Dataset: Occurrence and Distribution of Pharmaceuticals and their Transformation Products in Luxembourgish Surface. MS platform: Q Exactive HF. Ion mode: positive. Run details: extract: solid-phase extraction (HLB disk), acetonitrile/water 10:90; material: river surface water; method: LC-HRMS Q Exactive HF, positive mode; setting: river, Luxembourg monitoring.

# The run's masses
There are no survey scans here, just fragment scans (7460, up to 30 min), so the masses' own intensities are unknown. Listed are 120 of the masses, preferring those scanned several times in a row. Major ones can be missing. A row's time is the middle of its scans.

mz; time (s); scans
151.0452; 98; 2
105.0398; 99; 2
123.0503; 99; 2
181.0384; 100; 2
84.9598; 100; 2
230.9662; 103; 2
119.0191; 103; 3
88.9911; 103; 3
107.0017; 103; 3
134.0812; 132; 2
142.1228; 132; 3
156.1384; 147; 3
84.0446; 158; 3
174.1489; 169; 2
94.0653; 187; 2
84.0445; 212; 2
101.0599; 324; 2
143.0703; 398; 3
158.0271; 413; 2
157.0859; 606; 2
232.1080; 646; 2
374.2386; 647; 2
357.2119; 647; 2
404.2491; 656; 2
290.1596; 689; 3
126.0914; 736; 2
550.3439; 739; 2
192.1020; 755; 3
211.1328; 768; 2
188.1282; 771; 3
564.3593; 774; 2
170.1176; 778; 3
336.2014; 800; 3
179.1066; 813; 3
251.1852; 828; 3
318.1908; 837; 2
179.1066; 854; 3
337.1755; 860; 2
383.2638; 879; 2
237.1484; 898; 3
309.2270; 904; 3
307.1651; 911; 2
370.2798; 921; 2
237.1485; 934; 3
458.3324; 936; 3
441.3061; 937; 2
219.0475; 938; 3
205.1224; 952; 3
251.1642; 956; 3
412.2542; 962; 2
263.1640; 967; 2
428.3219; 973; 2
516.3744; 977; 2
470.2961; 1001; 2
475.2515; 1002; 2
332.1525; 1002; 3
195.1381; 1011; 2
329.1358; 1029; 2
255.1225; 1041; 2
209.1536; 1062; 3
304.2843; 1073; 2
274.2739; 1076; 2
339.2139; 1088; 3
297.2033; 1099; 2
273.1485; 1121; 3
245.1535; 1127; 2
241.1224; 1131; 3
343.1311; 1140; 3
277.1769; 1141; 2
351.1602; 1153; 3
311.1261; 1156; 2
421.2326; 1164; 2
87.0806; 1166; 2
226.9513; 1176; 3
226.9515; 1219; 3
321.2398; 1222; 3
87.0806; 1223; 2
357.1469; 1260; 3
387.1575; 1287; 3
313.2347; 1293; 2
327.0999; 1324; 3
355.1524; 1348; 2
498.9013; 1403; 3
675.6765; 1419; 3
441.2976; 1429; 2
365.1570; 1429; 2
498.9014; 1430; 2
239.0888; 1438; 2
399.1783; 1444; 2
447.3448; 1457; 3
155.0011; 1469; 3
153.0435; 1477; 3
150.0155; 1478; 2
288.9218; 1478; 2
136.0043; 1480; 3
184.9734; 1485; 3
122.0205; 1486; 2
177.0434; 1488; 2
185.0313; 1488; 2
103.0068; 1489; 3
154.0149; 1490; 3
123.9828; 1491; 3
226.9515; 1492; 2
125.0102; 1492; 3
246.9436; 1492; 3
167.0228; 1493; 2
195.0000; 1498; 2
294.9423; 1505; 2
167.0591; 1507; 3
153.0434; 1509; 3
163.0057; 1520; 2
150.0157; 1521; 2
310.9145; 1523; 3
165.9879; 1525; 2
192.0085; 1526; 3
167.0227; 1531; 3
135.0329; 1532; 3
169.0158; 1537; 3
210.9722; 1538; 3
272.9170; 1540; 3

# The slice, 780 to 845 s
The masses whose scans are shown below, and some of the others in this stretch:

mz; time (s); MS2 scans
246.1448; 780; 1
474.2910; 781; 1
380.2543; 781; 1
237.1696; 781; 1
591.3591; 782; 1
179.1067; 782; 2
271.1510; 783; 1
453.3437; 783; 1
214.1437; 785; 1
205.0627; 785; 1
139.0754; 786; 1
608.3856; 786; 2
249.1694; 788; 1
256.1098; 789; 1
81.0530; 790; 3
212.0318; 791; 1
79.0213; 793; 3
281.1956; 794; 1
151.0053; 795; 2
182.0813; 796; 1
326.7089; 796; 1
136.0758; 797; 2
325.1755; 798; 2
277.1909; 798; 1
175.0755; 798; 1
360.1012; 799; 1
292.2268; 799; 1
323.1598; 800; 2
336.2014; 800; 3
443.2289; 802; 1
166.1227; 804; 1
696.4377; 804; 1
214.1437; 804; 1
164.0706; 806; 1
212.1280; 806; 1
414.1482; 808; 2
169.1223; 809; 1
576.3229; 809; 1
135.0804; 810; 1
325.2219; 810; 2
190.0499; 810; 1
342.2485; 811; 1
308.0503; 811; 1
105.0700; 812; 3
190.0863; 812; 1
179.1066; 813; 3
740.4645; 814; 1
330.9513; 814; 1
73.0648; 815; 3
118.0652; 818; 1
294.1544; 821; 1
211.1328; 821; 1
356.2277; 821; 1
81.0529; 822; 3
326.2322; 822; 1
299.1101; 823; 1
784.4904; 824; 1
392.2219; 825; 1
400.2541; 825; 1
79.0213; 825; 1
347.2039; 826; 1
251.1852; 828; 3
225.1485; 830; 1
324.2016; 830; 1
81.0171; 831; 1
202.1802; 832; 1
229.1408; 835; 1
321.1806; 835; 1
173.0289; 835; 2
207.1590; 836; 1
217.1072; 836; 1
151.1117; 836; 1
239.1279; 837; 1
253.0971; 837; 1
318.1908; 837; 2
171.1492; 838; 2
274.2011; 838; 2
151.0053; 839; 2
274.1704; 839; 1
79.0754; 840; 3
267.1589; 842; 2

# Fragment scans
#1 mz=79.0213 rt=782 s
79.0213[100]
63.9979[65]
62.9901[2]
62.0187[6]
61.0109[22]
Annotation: Dimethyl sulfoxide, C[S+](C)[O-]; C2H6OS, [M+H]+. No standard was run. Confidence 0.90.
Annotated peaks: 79.0213 = C2H7OS+ precursor | 61.0109 = C2H5S+ loss of H2O
Structure candidates for C2H6OS [M+H]+, most likely first: Dimethyl sulfoxide, C[S+](C)[O-], p=0.90 | something else, p=0.10

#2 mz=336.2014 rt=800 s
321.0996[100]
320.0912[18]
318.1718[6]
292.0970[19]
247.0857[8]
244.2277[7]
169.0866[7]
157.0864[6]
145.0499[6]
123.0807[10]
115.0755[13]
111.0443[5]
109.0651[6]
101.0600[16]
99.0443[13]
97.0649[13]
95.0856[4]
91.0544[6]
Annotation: Tentative composition C15H30NO7+. This spectrum alone may not be enough to confirm it.

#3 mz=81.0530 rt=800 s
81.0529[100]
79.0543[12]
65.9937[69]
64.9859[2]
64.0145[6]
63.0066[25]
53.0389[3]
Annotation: Tentative composition C5H6N+. The selected precursor is its M+1 isotope peak.

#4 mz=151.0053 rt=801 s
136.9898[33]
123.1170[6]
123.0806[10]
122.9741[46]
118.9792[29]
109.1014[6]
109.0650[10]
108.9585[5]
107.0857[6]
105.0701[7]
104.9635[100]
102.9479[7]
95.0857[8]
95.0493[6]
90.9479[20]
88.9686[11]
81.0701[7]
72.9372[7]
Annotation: Likely inorganic or metal-containing ion. Confidence 0.80.

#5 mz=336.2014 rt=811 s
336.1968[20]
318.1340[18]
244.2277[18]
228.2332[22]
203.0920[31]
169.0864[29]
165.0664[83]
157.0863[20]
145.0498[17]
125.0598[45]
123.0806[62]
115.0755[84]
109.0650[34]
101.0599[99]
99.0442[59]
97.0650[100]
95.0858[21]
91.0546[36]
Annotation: Tentative composition C15H30NO7+. Confidence 0.59.
Annotated peaks: 203.0920 = C9H15O5+ loss of C6H15NO2 | 169.0864 = C9H13O3+ | 157.0863 = C8H13O3+ loss of C7H17NO4 | 145.0498 = C6H9O4+ loss of C9H21NO3 | 125.0598 = C7H9O2+ | 123.0806 = C8H11O+ | 115.0755 = C6H11O2+ | 109.0650 = C7H9O+ | 101.0599 = C5H9O2+ | 99.0442 = C5H7O2+ | 97.0650 = C6H9O+ | 95.0858 = C7H11+ | 91.0546 = C7H7+

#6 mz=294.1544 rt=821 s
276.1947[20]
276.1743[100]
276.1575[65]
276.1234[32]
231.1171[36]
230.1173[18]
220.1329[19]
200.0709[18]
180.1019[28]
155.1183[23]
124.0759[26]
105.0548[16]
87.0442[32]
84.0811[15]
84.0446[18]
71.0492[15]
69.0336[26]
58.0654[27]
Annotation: Tentative composition C12H24NO7+. Another ion of the same compound would help confirm this.

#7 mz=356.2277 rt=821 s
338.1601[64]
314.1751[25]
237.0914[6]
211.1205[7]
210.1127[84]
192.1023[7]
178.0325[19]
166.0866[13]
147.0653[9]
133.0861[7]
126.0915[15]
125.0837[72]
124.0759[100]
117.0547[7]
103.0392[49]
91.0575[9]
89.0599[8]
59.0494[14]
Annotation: Candidate ion formulas, none certain: C15H34NO8+, score 0.09. Low-mass fragments fit 133.0861 C6H13O3+, 126.0915 C7H12NO+, 124.0759 C7H10NO+, 117.0547 C5H9O3+, 103.0392 C4H7O3+, 89.0599 C4H9O2+, 59.0494 C3H7O+.

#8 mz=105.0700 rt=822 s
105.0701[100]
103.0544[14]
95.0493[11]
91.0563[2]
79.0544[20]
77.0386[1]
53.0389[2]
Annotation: Composition C8H9+; not identified further.

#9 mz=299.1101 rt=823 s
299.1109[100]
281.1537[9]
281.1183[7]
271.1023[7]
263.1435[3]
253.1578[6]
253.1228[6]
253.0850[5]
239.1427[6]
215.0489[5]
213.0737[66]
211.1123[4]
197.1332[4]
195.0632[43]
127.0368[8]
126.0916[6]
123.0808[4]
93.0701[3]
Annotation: Tentative composition C12H20NaO7+. Confidence 0.79.
Annotated peaks: 299.1109 = C12H20NaO7+ precursor | 213.0737 = C8H14NaO5+ loss of C4H6O2 | 195.0632 = C8H12NaO4+ loss of C4H8O3 | 127.0368 = C4H8NaO3+ loss of C8H12O4 | 123.0808 = C8H11O+ loss of C4H9NaO6 | 93.0701 = C7H9+

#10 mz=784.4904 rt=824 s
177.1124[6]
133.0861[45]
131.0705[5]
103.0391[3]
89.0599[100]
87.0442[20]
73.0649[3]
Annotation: [M+NH4]+ of C34H70O18, probably HO-PEG17-OH, OCCOCCOCCOCCOCCOCCOCCOCCOCCOCCOCCOCCOCCOCCOCCOCCOCCO. Confidence 0.87. Likely class: Organooxygen compounds.
Annotated peaks: 177.1124 = C8H17O4+ | 133.0861 = C6H13O3+ | 131.0705 = C6H11O3+ | 89.0599 = C4H9O2+ | 87.0442 = C4H7O2+
Structure candidates for C34H70O18 [M+NH4]+, most likely first: HO-PEG17-OH, OCCOCCOCCOCCOCCOCCOCCOCCOCCOCCOCCOCCOCCOCCOCCOCCOCCO, p=0.87 | something else, p=0.13

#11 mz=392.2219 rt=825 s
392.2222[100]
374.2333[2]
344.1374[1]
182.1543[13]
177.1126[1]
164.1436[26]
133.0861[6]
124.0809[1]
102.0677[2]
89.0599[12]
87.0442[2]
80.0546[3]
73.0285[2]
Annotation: [M]+ of C25H30NO3, probably Trospium, O=C(OC1CC2CCC(C1)[N+]21CCCC1)C(O)(c1ccccc1)c1ccccc1. Confidence 0.87. Likely class: Benzene and substituted derivatives.
Annotated peaks: 392.2222 = C25H30NO3+ precursor | 182.1543 = C11H20NO+ | 164.1436 = C11H18N+ | 87.0442 = C4H7O2+ | 73.0285 = C3H5O2+
Structure candidates for C25H30NO3 [M]+, most likely first: Trospium, O=C(OC1CC2CCC(C1)[N+]21CCCC1)C(O)(c1ccccc1)c1ccccc1, p=0.87 | something else, p=0.13

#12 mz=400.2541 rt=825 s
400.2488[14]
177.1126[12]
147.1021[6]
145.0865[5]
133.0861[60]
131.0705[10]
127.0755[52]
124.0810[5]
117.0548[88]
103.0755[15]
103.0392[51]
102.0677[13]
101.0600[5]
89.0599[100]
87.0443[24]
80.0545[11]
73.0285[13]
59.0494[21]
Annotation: Likely formula C17H34O9 ([M+NH4]+, ion C17H38NO9+). Confidence 0.79. Likely class: Carboxylic acids and derivatives.
Annotated peaks: 177.1126 = C8H17O4+ | 147.1021 = C7H15O3+ | 145.0865 = C7H13O3+ | 133.0861 = C6H13O3+ | 131.0705 = C6H11O3+ | 127.0755 = C7H11O2+ | 117.0548 = C5H9O3+ | 103.0755 = C5H11O2+ | 103.0392 = C4H7O3+ | 101.0600 = C5H9O2+ | 89.0599 = C4H9O2+ | 87.0443 = C4H7O2+ | 73.0285 = C3H5O2+ | 59.0494 = C3H7O+
Structure candidates for C17H34O9 [M+NH4]+, most likely first: CCOCCOCCOCCOCCOCCOCCOCC(=O)OC, p=0.50 | CCOC(=O)CCOCCOCCOCCOCCOCCOCCO, p=0.14 | something else, p=0.36

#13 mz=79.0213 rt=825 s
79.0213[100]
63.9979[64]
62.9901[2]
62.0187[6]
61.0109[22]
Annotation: Dimethyl sulfoxide, C[S+](C)[O-]; C2H6OS, [M+H]+. No standard was run. Confidence 0.90.
Annotated peaks: 79.0213 = C2H7OS+ precursor | 61.0109 = C2H5S+ loss of H2O
Structure candidates for C2H6OS [M+H]+, most likely first: Dimethyl sulfoxide, C[S+](C)[O-], p=0.90 | something else, p=0.10

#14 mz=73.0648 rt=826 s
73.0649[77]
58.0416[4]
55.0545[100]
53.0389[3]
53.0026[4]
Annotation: Likely formula C4H8O ([M+H]+, ion C4H9O+). Confidence 0.95. Likely class: Organooxygen compounds.
Annotated peaks: 73.0649 = C4H9O+ precursor | 55.0545 = C4H7+ loss of H2O
Structure candidates for C4H8O [M+H]+, most likely first: Butanone, CCC(C)=O, p=0.47 | 2-methylpropanal, CC(C)C=O, p=0.11 | something else, p=0.42

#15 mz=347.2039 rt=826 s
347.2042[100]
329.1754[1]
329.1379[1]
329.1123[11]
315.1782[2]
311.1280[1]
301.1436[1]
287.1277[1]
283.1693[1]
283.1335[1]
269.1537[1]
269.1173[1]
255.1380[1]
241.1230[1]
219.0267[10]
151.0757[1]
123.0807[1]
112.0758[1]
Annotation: Composition C15H32NaO7+; not identified further. Another ion of the same compound would help confirm this.

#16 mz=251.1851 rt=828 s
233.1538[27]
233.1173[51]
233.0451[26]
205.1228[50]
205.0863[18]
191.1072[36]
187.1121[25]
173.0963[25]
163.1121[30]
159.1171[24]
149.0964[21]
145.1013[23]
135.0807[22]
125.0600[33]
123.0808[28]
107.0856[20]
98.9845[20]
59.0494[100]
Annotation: Tentative composition C12H27O5+.

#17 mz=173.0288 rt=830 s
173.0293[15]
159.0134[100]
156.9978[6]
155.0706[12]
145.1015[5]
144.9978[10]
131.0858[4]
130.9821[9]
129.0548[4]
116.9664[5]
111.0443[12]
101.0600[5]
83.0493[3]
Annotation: Losses from the precursor: C2H4 to 144.9978. Low-mass fragments fit 111.0443 C6H7O2+.

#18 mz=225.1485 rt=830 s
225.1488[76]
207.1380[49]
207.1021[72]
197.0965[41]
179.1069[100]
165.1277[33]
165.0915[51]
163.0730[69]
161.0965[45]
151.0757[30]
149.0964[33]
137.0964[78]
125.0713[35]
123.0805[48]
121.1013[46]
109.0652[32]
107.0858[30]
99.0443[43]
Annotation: Likely formula C13H20O3 ([M+H]+, ion C13H21O3+). Confidence 0.82.
Annotated peaks: 225.1488 = C13H21O3+ precursor | 207.1380 = C13H19O2+ loss of H2O | 179.1069 = C11H15O2+ loss of C2H6O | 165.1277 = C11H17O+ loss of C2H4O2 | 165.0915 = C10H13O2+ loss of C3H8O | 161.0965 = C11H13O+ | 151.0757 = C9H11O2+ loss of C4H10O | 149.0964 = C10H13O+ loss of C3H8O2 | 137.0964 = C9H13O+ loss of C4H8O2 | 123.0805 = C8H11O+ loss of C5H10O2 | 121.1013 = C9H13+ loss of C4H8O3 | 109.0652 = C7H9O+ loss of C6H12O2 | 107.0858 = C8H11+ loss of C5H10O3 | 99.0443 = C5H7O2+ loss of C8H14O

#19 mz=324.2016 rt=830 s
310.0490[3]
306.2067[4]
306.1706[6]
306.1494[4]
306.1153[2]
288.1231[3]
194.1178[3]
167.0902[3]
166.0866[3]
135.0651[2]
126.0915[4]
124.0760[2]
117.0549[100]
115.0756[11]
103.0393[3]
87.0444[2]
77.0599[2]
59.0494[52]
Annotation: Likely formula C14H26O7 ([M+NH4]+, ion C14H30NO7+). Confidence 0.79.
Annotated peaks: 117.0549 = C5H9O3+ | 115.0756 = C6H11O2+ | 59.0494 = C3H7O+

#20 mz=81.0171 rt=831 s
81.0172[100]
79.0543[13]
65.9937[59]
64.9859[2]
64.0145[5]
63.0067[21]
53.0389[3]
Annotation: Losses from the precursor: H2O to 63.0067.

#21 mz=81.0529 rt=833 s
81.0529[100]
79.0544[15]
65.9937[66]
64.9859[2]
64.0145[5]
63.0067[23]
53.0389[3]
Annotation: Tentative composition C5H6N+. The selected precursor is its M+1 isotope peak.

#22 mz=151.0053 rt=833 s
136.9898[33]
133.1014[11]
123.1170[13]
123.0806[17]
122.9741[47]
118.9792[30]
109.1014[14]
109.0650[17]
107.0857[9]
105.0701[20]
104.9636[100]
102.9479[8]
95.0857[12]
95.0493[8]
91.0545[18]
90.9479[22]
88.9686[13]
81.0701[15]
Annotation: Likely inorganic or metal-containing ion. Confidence 0.80.

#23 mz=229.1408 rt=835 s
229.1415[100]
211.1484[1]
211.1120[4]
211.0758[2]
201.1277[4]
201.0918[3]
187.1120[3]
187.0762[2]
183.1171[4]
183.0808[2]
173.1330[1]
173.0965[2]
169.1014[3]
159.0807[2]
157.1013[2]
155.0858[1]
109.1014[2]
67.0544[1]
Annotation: Unassigned.

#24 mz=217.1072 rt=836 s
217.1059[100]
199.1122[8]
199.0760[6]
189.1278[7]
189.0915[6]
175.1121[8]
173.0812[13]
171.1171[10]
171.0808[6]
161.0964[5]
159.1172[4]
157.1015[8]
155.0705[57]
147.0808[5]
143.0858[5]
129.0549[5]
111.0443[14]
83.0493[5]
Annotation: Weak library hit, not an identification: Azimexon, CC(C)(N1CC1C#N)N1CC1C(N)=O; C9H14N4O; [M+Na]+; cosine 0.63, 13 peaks. Candidate ion formulas, none certain: C10H17O5+, score 0.57. The first would be C10H16O5 as [M+H]+. Assuming C10H17O5+: peaks explained: 173.0812 C8H13O4+, 155.0705 C8H11O3+, 129.0549 C6H9O3+, 111.0443 C6H7O2+, 83.0493 C5H7O+.

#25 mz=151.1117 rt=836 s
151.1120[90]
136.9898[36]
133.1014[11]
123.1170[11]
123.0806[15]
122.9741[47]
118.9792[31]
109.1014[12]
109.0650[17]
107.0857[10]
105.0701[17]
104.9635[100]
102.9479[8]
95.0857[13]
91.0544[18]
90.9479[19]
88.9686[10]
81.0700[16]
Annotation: Tentative composition C10H15O+.

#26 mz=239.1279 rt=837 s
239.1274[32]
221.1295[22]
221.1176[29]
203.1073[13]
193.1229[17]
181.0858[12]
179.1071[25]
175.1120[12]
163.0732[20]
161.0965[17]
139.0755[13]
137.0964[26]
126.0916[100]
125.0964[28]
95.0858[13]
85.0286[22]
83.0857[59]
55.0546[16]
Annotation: Likely formula C13H18O4 ([M+H]+, ion C13H19O4+). Confidence 0.82.
Annotated peaks: 239.1274 = C13H19O4+ precursor | 221.1176 = C13H17O3+ loss of H2O | 203.1073 = C13H15O2+ loss of 2 H2O | 193.1229 = C12H17O2+ loss of CH2O2 | 181.0858 = C10H13O3+ loss of C3H6O | 179.1071 = C11H15O2+ loss of C2H4O2 | 175.1120 = C12H15O+ loss of CH2O2 + H2O | 161.0965 = C11H13O+ loss of C2H6O3 | 139.0755 = C8H11O2+ loss of C5H8O2 | 137.0964 = C9H13O+ loss of C4H6O3 | 125.0964 = C8H13O+ loss of C5H6O3 | 95.0858 = C7H11+ loss of C6H8O4 | 85.0286 = C4H5O2+ loss of C9H14O2 | 83.0857 = C6H11+ loss of C7H8O4 | 55.0546 = C4H7+ loss of C9H12O4

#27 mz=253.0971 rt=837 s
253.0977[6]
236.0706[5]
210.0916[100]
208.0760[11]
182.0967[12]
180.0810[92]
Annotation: Tentatively Oxcarbazepine, NC(=O)N1c2ccccc2CC(=O)c2ccccc21 (C15H12N2O2, [M+H]+). Confidence 0.61. Likely class: Benzazepines.
Annotated peaks: 253.0977 = C15H13N2O2+ precursor | 236.0706 = C15H10NO2+ loss of NH3 | 210.0916 = C14H12NO+ loss of HNCO | 208.0760 = C14H10NO+ loss of CH3NO | 182.0967 = C13H12N+ loss of C2HNO2 | 180.0810 = C13H10N+ loss of C2H3NO2
Structure candidates for C15H12N2O2 [M+H]+, most likely first: Oxcarbazepine, NC(=O)N1c2ccccc2CC(=O)c2ccccc21, p=0.61 | Carbamazepine-10,11-epoxide, NC(=O)N1c2ccccc2C2OC2c2ccccc21, p=0.19 | something else, p=0.20

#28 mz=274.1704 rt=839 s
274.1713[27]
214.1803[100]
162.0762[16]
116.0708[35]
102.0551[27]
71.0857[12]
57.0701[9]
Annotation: Low-mass fragments fit 71.0857 C5H11+, 57.0701 C4H9+.

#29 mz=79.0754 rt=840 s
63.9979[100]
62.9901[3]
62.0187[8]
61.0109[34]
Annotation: Tentative composition C3H11O2+. Another ion of the same compound would help confirm this.

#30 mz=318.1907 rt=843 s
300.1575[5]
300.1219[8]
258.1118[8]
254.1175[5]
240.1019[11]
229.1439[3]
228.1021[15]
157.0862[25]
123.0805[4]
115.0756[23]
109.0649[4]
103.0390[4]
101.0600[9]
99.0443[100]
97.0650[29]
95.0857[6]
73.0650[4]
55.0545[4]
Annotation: Likely formula C15H24O6 ([M+NH4]+, ion C15H28NO6+). Confidence 0.88.
Annotated peaks: 157.0862 = C8H13O3+ loss of C7H15NO3 | 123.0805 = C8H11O+ loss of C7H17NO5 | 115.0756 = C6H11O2+ | 103.0390 = C4H7O3+ | 101.0600 = C5H9O2+ | 99.0443 = C5H7O2+ | 97.0650 = C6H9O+ | 95.0857 = C7H11+ | 73.0650 = C4H9O+ | 55.0545 = C4H7+

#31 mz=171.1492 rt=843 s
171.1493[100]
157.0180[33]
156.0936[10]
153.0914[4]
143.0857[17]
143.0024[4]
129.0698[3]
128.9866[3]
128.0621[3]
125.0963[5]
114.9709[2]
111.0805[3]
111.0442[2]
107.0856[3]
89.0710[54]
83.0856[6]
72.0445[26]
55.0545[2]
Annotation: [M+H]+ of C9H18N2O; a weak lead is 3-Cyclohexyl-1,1-dimethylurea, CN(C)C(=O)NC1CCCCC1 or something close to it. Confidence 0.55.
Annotated peaks: 171.1493 = C9H19N2O+ precursor | 125.0963 = C8H13O+ loss of CH6N2 | 111.0805 = C7H11O+ loss of C2H8N2 | 107.0856 = C8H11+ | 89.0710 = C3H9N2O+ loss of C6H10 | 83.0856 = C6H11+ loss of C3H8N2O | 72.0445 = C3H6NO+ loss of C6H13N
Structure candidates for C9H18N2O [M+H]+, most likely first: 3-Cyclohexyl-1,1-dimethylurea, CN(C)C(=O)NC1CCCCC1, p=0.28 | something else, p=0.72

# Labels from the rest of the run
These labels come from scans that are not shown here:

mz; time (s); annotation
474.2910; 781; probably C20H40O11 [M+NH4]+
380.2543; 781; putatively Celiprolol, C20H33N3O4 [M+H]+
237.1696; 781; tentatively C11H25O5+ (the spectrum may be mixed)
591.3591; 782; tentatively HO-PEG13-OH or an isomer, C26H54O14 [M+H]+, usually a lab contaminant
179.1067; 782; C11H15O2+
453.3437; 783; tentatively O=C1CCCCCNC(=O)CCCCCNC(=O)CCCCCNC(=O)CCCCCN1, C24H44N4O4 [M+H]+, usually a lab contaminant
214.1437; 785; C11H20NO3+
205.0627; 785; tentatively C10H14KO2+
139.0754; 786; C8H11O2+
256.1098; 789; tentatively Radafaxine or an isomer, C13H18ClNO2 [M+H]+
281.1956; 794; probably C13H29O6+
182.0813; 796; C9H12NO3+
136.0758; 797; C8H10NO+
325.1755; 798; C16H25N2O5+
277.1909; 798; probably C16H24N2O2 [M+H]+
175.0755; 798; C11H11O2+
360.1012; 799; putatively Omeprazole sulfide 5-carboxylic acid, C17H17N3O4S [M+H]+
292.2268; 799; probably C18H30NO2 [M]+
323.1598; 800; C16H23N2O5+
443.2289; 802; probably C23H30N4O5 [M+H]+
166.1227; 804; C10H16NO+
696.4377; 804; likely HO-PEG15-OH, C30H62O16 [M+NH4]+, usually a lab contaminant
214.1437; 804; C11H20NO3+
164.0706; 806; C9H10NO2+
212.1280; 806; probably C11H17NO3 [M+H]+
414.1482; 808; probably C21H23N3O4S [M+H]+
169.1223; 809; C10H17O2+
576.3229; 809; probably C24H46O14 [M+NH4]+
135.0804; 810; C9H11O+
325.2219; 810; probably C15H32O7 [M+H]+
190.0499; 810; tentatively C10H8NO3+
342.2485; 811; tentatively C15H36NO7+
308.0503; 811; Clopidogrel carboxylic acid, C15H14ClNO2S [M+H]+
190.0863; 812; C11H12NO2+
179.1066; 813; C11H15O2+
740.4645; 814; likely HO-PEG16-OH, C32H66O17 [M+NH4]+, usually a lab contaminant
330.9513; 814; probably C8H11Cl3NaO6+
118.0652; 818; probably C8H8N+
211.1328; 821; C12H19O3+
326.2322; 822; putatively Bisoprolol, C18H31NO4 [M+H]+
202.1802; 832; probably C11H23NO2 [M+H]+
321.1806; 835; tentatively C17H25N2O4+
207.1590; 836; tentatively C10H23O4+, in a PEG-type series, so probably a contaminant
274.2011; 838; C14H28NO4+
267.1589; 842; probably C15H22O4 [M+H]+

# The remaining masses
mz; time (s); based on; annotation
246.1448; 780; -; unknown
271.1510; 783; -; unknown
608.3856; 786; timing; probably [M+NH4]+ of the molecule that gives 591.3591 (tentatively HO-PEG13-OH or an isomer), usually a lab contaminant
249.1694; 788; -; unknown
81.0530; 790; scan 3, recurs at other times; perhaps an isotope peak of C5H6N+ (perhaps background, or a peak's tail)
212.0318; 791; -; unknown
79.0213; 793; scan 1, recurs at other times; Dimethyl sulfoxide, C2H6OS [M+H]+, usually a lab contaminant (perhaps background, or a peak's tail)
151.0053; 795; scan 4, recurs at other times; probably an inorganic or metal-containing ion (perhaps background, or a peak's tail)
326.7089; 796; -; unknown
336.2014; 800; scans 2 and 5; tentatively C15H30NO7+
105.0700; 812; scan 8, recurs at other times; probably C8H9+ (perhaps background, or a peak's tail)
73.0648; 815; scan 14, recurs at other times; probably C4H8O [M+H]+ (perhaps background, or a peak's tail)
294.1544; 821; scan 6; tentatively C12H24NO7+
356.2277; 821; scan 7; unknown
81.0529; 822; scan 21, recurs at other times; perhaps an isotope peak of C5H6N+ (perhaps background, or a peak's tail)
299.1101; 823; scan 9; tentatively C12H20NaO7+
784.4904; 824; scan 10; likely HO-PEG17-OH, C34H70O18 [M+NH4]+, usually a lab contaminant
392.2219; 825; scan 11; likely Trospium, C25H30NO3 [M]+
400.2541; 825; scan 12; probably C17H34O9 [M+NH4]+
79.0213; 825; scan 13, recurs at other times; Dimethyl sulfoxide, C2H6OS [M+H]+, usually a lab contaminant (perhaps background, or a peak's tail)
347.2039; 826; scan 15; probably C15H32NaO7+
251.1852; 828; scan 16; tentatively C12H27O5+, in a PEG-type series, so probably a contaminant
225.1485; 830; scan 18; probably C13H20O3 [M+H]+
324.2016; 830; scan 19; probably C14H26O7 [M+NH4]+
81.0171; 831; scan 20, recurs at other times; unknown (perhaps background, or a peak's tail)
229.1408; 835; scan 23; unknown
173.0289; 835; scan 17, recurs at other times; unknown (perhaps background, or a peak's tail)
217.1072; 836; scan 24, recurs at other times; unknown (perhaps background, or a peak's tail)
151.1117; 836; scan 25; tentatively C10H15O+
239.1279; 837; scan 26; probably C13H18O4 [M+H]+
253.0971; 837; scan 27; tentatively Oxcarbazepine, C15H12N2O2 [M+H]+
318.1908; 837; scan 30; probably C15H24O6 [M+NH4]+
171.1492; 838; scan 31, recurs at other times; tentatively 3-Cyclohexyl-1,1-dimethylurea or an isomer, C9H18N2O [M+H]+ (perhaps background, or a peak's tail)
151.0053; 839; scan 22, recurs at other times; probably an inorganic or metal-containing ion (perhaps background, or a peak's tail)
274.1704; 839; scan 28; unknown
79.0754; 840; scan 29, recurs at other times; tentatively C3H11O2+ (perhaps background, or a peak's tail)

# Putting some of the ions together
- At 782 s, 2 masses probably come from one molecule, tentatively HO-PEG13-OH or an isomer (C26H54O14), usually a lab contaminant: 591.3591 [M+H]+ and 608.3856 [M+NH4]+.